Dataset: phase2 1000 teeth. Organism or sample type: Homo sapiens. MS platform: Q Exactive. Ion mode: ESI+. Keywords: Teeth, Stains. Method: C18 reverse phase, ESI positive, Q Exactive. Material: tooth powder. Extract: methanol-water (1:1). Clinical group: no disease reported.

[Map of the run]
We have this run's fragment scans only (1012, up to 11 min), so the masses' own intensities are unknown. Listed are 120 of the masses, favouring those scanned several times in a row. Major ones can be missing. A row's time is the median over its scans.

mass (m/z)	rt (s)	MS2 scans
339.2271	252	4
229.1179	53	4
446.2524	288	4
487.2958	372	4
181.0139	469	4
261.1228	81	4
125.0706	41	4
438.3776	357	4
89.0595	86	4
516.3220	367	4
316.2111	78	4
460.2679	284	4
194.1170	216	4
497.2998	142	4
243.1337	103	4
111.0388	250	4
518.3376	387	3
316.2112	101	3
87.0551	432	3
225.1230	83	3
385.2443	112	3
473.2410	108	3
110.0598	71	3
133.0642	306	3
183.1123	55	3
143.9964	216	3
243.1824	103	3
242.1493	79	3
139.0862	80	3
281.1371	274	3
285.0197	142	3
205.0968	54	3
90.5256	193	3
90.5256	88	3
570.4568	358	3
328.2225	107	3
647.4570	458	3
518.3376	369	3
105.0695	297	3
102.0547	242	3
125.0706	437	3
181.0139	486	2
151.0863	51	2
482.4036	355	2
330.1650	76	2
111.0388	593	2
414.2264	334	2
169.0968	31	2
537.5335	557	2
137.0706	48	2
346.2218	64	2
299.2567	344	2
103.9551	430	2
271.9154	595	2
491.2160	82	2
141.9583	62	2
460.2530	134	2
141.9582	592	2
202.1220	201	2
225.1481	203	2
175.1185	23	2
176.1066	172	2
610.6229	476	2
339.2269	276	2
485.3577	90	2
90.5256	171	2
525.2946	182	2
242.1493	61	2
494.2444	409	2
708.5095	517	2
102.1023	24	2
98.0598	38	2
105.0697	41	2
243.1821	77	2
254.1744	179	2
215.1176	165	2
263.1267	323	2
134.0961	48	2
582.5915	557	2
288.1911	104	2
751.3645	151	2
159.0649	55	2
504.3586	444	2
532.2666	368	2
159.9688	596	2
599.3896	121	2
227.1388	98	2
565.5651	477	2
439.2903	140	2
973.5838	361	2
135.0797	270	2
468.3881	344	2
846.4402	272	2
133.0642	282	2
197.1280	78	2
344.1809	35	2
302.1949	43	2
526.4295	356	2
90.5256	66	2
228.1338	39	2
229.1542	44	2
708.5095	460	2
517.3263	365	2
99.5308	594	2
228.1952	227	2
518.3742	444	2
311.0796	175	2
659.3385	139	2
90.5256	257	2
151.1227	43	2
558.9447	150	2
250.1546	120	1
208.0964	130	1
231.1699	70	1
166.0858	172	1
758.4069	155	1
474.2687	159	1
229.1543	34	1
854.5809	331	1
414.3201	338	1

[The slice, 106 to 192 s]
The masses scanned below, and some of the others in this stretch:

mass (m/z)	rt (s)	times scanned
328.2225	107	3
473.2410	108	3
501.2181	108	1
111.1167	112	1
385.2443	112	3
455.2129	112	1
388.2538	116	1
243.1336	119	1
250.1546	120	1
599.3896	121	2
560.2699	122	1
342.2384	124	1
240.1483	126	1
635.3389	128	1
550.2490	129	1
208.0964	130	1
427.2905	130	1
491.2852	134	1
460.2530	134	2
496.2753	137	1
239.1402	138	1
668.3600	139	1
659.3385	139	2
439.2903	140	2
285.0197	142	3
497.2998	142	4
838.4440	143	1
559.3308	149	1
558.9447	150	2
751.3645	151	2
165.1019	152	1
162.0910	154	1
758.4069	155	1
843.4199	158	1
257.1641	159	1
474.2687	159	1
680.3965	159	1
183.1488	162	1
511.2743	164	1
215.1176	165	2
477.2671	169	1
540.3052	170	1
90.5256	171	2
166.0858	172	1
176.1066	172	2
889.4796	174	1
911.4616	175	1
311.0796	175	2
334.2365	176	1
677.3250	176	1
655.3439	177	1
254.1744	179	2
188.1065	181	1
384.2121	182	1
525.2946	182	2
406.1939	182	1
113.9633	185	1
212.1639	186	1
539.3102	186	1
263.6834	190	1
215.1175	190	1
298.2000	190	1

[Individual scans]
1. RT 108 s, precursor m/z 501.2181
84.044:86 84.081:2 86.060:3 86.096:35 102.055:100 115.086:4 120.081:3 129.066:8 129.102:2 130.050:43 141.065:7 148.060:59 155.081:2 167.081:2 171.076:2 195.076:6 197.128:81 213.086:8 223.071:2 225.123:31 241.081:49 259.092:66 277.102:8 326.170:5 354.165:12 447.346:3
C21H33N4O10+; most likely C21H32N4O10 as [M+H]+. No structure assigned.
Chance of each structure for C21H32N4O10 [M+H]+: CC(C)CC(NC(=O)C1CCC(=O)N1)C(=O)NC(CCC(=O)O)C(=O)NC(CCC(=O)O)C(=O)O (in silico), p=0.13; CCC(C)C(NC(=O)C1CCC(=O)N1)C(=O)NC(CCC(=O)O)C(=O)NC(CCC(=O)O)C(=O)O (in silico), p=0.05; none of these, p=0.82

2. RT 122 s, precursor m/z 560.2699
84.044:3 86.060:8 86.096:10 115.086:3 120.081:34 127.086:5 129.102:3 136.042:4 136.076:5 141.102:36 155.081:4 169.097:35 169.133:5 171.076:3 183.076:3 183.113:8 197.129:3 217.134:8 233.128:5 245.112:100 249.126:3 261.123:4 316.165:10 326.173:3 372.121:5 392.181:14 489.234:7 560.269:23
[M+H]+ of C27H37N5O8; a weak lead is CC(N)C(=O)N1CCCC1C(=O)NC(Cc1ccccc1)C(=O)N1CCCC1C(=O)NC(CCC(=O)O)C(=O)O or something close to it. Likely class: Polypeptides.

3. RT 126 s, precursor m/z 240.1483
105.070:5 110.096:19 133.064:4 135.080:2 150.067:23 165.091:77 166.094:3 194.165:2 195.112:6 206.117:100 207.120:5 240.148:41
By mass alone: 110.096 C7H12N+, 105.070 C8H9+.

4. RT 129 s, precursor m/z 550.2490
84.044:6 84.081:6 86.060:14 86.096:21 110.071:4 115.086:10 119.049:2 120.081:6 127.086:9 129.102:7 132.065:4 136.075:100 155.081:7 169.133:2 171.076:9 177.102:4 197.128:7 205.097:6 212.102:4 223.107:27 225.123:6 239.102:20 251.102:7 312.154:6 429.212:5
Ion formula probably C25H36N5O9+.

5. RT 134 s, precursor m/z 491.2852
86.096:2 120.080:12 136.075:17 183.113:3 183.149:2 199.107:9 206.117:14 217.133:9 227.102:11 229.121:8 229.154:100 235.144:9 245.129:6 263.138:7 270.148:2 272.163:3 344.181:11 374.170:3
Ion formula probably C25H39N4O6+.

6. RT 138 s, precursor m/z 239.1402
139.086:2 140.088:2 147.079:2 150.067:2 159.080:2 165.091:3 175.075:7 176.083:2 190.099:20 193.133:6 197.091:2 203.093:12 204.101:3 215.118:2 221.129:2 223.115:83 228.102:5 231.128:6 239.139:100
Ion formula probably C15H20NaO+. Another ion of the same compound would help confirm this. Some main peaks are unassigned, so the spectrum may be mixed.

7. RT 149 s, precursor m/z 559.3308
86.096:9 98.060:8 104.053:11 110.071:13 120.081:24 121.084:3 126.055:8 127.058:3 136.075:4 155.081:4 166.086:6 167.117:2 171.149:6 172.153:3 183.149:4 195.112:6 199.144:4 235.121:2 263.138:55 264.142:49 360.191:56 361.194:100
Likely CC(C)C(N)C(=O)NC(C(=O)N1CCCC1C(=O)N1CCCC1C(=O)NC(Cc1ccccc1)C(=O)O)C(C)C or a close isomer (C29H43N5O6, [M+H]+). Likely class: Polypeptides. The selected precursor is its M+1 isotope peak.

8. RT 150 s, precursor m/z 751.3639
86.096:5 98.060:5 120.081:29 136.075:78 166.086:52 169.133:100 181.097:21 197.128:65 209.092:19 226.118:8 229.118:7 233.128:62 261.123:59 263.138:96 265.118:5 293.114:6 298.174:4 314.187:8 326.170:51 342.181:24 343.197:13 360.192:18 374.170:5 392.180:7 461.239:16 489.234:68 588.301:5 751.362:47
Likely CC(C)C(NC(=O)C1CCCN1C(=O)C(N)Cc1ccc(O)cc1)C(=O)NC(CCC(=O)O)C(=O)N1CCCC1C(=O)NC(Cc1ccccc1)C(=O)O or a close isomer (C38H50N6O10, [M+H]+). Likely class: Carboxylic acids and derivatives.

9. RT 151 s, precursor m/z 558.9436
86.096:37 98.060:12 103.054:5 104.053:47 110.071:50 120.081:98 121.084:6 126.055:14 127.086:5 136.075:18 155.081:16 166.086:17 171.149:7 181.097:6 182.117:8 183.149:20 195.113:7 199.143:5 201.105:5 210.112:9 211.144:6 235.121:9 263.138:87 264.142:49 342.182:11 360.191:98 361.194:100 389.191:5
By mass alone: 127.086 C6H11N2O+, 120.081 C8H10N+, 98.060 C5H8NO+, 86.096 C5H12N+. Often a marker: 120.081 (phenylalanine immonium), 86.096 (leucine or isoleucine immonium); isomers are possible.

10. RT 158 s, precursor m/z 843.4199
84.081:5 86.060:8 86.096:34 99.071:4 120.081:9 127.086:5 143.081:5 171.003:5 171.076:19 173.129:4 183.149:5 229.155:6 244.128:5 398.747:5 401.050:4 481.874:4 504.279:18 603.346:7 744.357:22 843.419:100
C38H60N8NaO12+; most likely C38H60N8O12 as [M+Na]+. No structure assigned. Another ion of the same compound would help confirm this.

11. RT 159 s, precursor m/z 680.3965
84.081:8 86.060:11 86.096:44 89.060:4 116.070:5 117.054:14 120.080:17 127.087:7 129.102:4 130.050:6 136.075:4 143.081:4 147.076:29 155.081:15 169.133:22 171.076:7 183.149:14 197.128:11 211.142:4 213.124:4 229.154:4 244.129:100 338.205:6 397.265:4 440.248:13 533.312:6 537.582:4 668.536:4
C32H54N7O9+; most likely C32H53N7O9 as [M+H]+. No structure assigned. A better scan would help confirm this.

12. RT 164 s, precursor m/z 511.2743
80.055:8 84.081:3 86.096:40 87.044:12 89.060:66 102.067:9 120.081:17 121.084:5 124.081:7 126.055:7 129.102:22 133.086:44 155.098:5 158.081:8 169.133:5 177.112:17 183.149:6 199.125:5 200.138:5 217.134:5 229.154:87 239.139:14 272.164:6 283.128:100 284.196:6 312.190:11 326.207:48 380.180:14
By mass alone: 133.086 C6H13O3+, 120.081 C8H10N+, 89.060 C4H9O2+, 87.044 C4H7O2+, 86.096 C5H12N+. Often a marker: 133.086 (polyethylene glycol unit), 120.081 (phenylalanine immonium), 89.060 (polyethylene glycol unit); isomers are possible. Ranked ion formulas (unconfirmed): C24H39N4O8+ 0.25.

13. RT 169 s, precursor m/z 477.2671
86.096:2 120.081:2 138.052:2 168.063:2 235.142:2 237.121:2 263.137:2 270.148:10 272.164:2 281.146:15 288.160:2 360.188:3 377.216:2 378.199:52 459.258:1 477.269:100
Ion formula probably C22H38N4NaO6+.

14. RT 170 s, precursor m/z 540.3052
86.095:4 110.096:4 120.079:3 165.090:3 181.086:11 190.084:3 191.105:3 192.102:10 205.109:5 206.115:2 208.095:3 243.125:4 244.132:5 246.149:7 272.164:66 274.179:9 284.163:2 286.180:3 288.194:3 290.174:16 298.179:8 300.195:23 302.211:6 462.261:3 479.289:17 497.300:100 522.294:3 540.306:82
Mass differences fit HNCO to 497.300. C30H42N3O6+; most likely C30H41N3O6 as [M+H]+. No structure assigned.

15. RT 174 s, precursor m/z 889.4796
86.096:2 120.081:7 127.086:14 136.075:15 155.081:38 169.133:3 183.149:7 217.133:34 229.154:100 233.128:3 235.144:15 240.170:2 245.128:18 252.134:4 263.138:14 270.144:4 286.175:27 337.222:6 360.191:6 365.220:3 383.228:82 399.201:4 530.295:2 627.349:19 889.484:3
[M+H]+ of C46H64N8O10; a weak lead is CCC(C)C(NC(=O)C1CCCN1C(=O)CNC(=O)C1CCCN1C(=O)C(Cc1ccccc1)NC(=O)C1CCCN1C(=O)C(Cc1ccc(O)cc1)NC(=O)C(N)C(C)C)C(=O)O or something close to it. Likely class: Carboxylic acids and derivatives.
Chance of each structure for C46H64N8O10 [M+H]+: CCC(C)C(NC(=O)C1CCCN1C(=O)CNC(=O)C1CCCN1C(=O)C(Cc1ccccc1)NC(=O)C1CCCN1C(=O)C(Cc1ccc(O)cc1)NC(=O)C(N)C(C)C)C(=O)O, p=0.37; CCC(C)C(NC(=O)C1CCCN1C(=O)CNC(=O)C1CCCN1C(=O)C(Cc1ccccc1)NC(=O)C1CCCN1C(=O)C(NC(=O)C(N)Cc1ccc(O)cc1)C(C)C)C(=O)O (in silico), p=0.03; none of these, p=0.60

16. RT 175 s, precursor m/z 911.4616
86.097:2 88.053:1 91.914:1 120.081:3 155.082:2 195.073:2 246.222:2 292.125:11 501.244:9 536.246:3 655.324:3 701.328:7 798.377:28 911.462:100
Elutes with scan 15, and together they fit one molecule, C46H64N8O10, as [M+H]+ there and [M+Na]+ here. [M+Na]+ of C46H64N8O10; a weak lead is CCC(C)C(NC(=O)C1CCCN1C(=O)CNC(=O)C1CCCN1C(=O)C(Cc1ccccc1)NC(=O)C1CCCN1C(=O)C(Cc1ccc(O)cc1)NC(=O)C(N)C(C)C)C(=O)O or something close to it. Likely class: Carboxylic acids and derivatives.

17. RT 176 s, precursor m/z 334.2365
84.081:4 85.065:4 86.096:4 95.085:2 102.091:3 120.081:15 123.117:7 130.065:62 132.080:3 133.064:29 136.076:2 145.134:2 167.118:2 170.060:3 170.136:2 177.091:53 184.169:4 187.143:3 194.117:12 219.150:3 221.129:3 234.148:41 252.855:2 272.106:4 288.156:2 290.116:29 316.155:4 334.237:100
C20H32NO3+; most likely C20H31NO3 as [M+H]+. No structure assigned. Likely class: Benzene and substituted derivatives.

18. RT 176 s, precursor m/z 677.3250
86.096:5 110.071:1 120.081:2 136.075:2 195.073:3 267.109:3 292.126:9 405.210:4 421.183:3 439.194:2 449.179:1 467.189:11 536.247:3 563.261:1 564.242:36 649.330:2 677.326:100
By mass alone: 120.081 C8H10N+, 86.096 C5H12N+.

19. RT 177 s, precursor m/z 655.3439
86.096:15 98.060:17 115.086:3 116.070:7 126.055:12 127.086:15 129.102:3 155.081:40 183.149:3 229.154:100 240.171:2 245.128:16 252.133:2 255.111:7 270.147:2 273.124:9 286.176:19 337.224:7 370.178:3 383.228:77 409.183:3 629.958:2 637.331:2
By mass alone: 155.081 C7H11N2O2+, 127.086 C6H11N2O+, 126.055 C6H8NO2+, 116.070 C5H10NO2+, 86.096 C5H12N+. Often a marker: 86.096 (leucine or isoleucine immonium); isomers are possible. Ranked ion formulas (unconfirmed): C32H51N2O12+ 0.14.

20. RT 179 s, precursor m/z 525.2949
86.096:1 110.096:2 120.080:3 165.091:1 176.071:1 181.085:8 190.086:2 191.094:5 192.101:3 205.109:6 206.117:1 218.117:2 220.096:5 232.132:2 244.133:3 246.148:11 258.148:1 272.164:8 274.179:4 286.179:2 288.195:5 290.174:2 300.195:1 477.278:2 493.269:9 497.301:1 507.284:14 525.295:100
Mass differences fit H2O to 507.284, CH4O to 493.269. C30H41N2O6+; most likely C30H40N2O6 as [M+H]+. No structure assigned.

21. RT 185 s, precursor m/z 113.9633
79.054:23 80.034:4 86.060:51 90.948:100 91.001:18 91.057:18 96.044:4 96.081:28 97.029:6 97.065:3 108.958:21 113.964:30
No confident match or formula.

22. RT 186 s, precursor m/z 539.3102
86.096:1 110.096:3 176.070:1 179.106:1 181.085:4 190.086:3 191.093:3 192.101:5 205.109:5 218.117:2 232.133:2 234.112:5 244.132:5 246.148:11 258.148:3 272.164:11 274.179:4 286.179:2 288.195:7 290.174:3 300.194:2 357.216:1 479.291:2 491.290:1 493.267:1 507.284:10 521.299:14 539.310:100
Mass differences fit H2O to 521.299, CH4O to 507.284, C2H4O2 to 479.291. C31H43N2O6+; most likely C31H42N2O6 as [M+H]+. No structure assigned.
Chance of each structure for C31H42N2O6 [M+H]+: CCC1C[N+]2([O-])CCc3cc(OC)c(OC)cc3C2CC1CC1c2cc(OC)c(OC)cc2CCN1C(C)=O (in silico), p=0.12; none of these, p=0.88

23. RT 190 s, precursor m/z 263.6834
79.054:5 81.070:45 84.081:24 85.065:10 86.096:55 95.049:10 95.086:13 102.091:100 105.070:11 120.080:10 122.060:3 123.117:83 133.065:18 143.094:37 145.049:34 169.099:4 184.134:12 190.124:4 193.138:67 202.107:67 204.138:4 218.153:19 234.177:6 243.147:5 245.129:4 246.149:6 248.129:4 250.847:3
No annotation.

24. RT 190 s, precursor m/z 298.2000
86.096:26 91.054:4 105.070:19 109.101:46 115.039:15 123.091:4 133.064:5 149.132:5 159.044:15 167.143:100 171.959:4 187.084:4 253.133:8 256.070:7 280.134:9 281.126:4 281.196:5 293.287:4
By mass alone: 167.143 C11H19O+, 115.039 C5H7O3+, 109.101 C8H13+, 105.070 C8H9+, 86.096 C5H12N+. Often a marker: 86.096 (leucine or isoleucine immonium); isomers are possible. Ranked ion formulas (unconfirmed): C16H28NO4+ 0.81.

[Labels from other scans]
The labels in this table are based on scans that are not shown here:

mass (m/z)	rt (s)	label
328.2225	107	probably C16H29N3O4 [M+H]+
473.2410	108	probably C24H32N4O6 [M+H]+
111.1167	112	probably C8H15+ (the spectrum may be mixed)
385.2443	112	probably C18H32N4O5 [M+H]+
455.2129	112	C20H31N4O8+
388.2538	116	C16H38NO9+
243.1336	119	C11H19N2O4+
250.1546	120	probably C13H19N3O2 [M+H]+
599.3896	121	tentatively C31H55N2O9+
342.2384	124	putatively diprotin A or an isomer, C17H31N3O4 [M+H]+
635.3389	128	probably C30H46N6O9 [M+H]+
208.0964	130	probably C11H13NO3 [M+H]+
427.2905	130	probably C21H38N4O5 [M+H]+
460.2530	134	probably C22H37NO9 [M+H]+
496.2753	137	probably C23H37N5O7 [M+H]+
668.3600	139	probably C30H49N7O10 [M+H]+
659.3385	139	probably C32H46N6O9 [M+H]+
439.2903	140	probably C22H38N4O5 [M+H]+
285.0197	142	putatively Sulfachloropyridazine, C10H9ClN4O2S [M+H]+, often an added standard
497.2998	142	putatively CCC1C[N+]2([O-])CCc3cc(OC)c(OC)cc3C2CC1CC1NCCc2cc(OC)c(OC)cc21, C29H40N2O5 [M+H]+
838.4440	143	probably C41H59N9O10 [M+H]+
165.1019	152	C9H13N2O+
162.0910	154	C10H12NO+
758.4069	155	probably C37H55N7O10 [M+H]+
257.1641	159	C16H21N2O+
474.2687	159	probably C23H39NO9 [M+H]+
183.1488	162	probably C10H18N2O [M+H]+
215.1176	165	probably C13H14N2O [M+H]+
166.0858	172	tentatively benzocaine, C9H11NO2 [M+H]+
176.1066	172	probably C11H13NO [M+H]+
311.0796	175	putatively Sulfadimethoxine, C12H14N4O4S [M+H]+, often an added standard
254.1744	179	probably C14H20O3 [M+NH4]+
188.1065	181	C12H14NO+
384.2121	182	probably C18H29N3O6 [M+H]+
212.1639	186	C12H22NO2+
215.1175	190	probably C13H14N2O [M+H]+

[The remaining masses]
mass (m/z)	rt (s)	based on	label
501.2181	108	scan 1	probably C21H32N4O10 [M+H]+
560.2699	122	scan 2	tentatively CC(N)C(=O)N1CCCC1C(=O)NC(Cc1ccccc1)C(=O)N1CCCC1C(=O)NC(CCC(=O)O)C(=O)O or an isomer, C27H37N5O8 [M+H]+
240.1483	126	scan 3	unknown
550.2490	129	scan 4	tentatively C25H36N5O9+
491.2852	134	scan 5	tentatively C25H39N4O6+
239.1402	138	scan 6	tentatively C15H20NaO+ (the spectrum may be mixed)
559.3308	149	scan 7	perhaps an isotope peak of C29H44N5O6+
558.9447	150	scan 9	unknown
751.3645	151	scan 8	likely CC(C)C(NC(=O)C1CCCN1C(=O)C(N)Cc1ccc(O)cc1)C(=O)NC(CCC(=O)O)C(=O)N1CCCC1C(=O)NC(Cc1ccccc1)C(=O)O or an isomer, C38H50N6O10 [M+H]+
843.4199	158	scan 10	probably C38H60N8O12 [M+Na]+
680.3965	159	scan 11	probably C32H53N7O9 [M+H]+
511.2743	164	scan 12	unknown
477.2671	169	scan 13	tentatively C22H38N4NaO6+
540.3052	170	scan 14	probably C30H41N3O6 [M+H]+
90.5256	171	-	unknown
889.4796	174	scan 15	tentatively CCC(C)C(NC(=O)C1CCCN1C(=O)CNC(=O)C1CCCN1C(=O)C(Cc1ccccc1)NC(=O)C1CCCN1C(=O)C(Cc1ccc(O)cc1)NC(=O)C(N)C(C)C)C(=O)O or an isomer, C46H64N8O10 [M+H]+
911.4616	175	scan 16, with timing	probably [M+Na]+ of the molecule that gives 889.4796 (C46H64N8O10)
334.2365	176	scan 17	probably C20H31NO3 [M+H]+
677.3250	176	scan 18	unknown
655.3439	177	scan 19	unknown
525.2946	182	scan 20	probably C30H40N2O6 [M+H]+
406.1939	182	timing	probably [M+Na]+ of the molecule that gives 384.2121 (C18H29N3O6)
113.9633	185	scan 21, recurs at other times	unknown (perhaps background, or a peak's tail)
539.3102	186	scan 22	probably C31H42N2O6 [M+H]+
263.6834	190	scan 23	unknown
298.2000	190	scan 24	unknown

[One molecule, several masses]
- At 174 s, 2 masses probably come from one molecule, tentatively CCC(C)C(NC(=O)C1CCCN1C(=O)CNC(=O)C1CCCN1C(=O)C(Cc1ccccc1)NC(=O)C1CCCN1C(=O)C(Cc1ccc(O)cc1)NC(=O)C(N)C(C)C)C(=O)O or an isomer (C46H64N8O10): 889.4796 [M+H]+ and 911.4616 [M+Na]+.
- At 182 s, 2 masses probably come from one molecule, C18H29N3O6: 384.2121 [M+H]+ and 406.1939 [M+Na]+.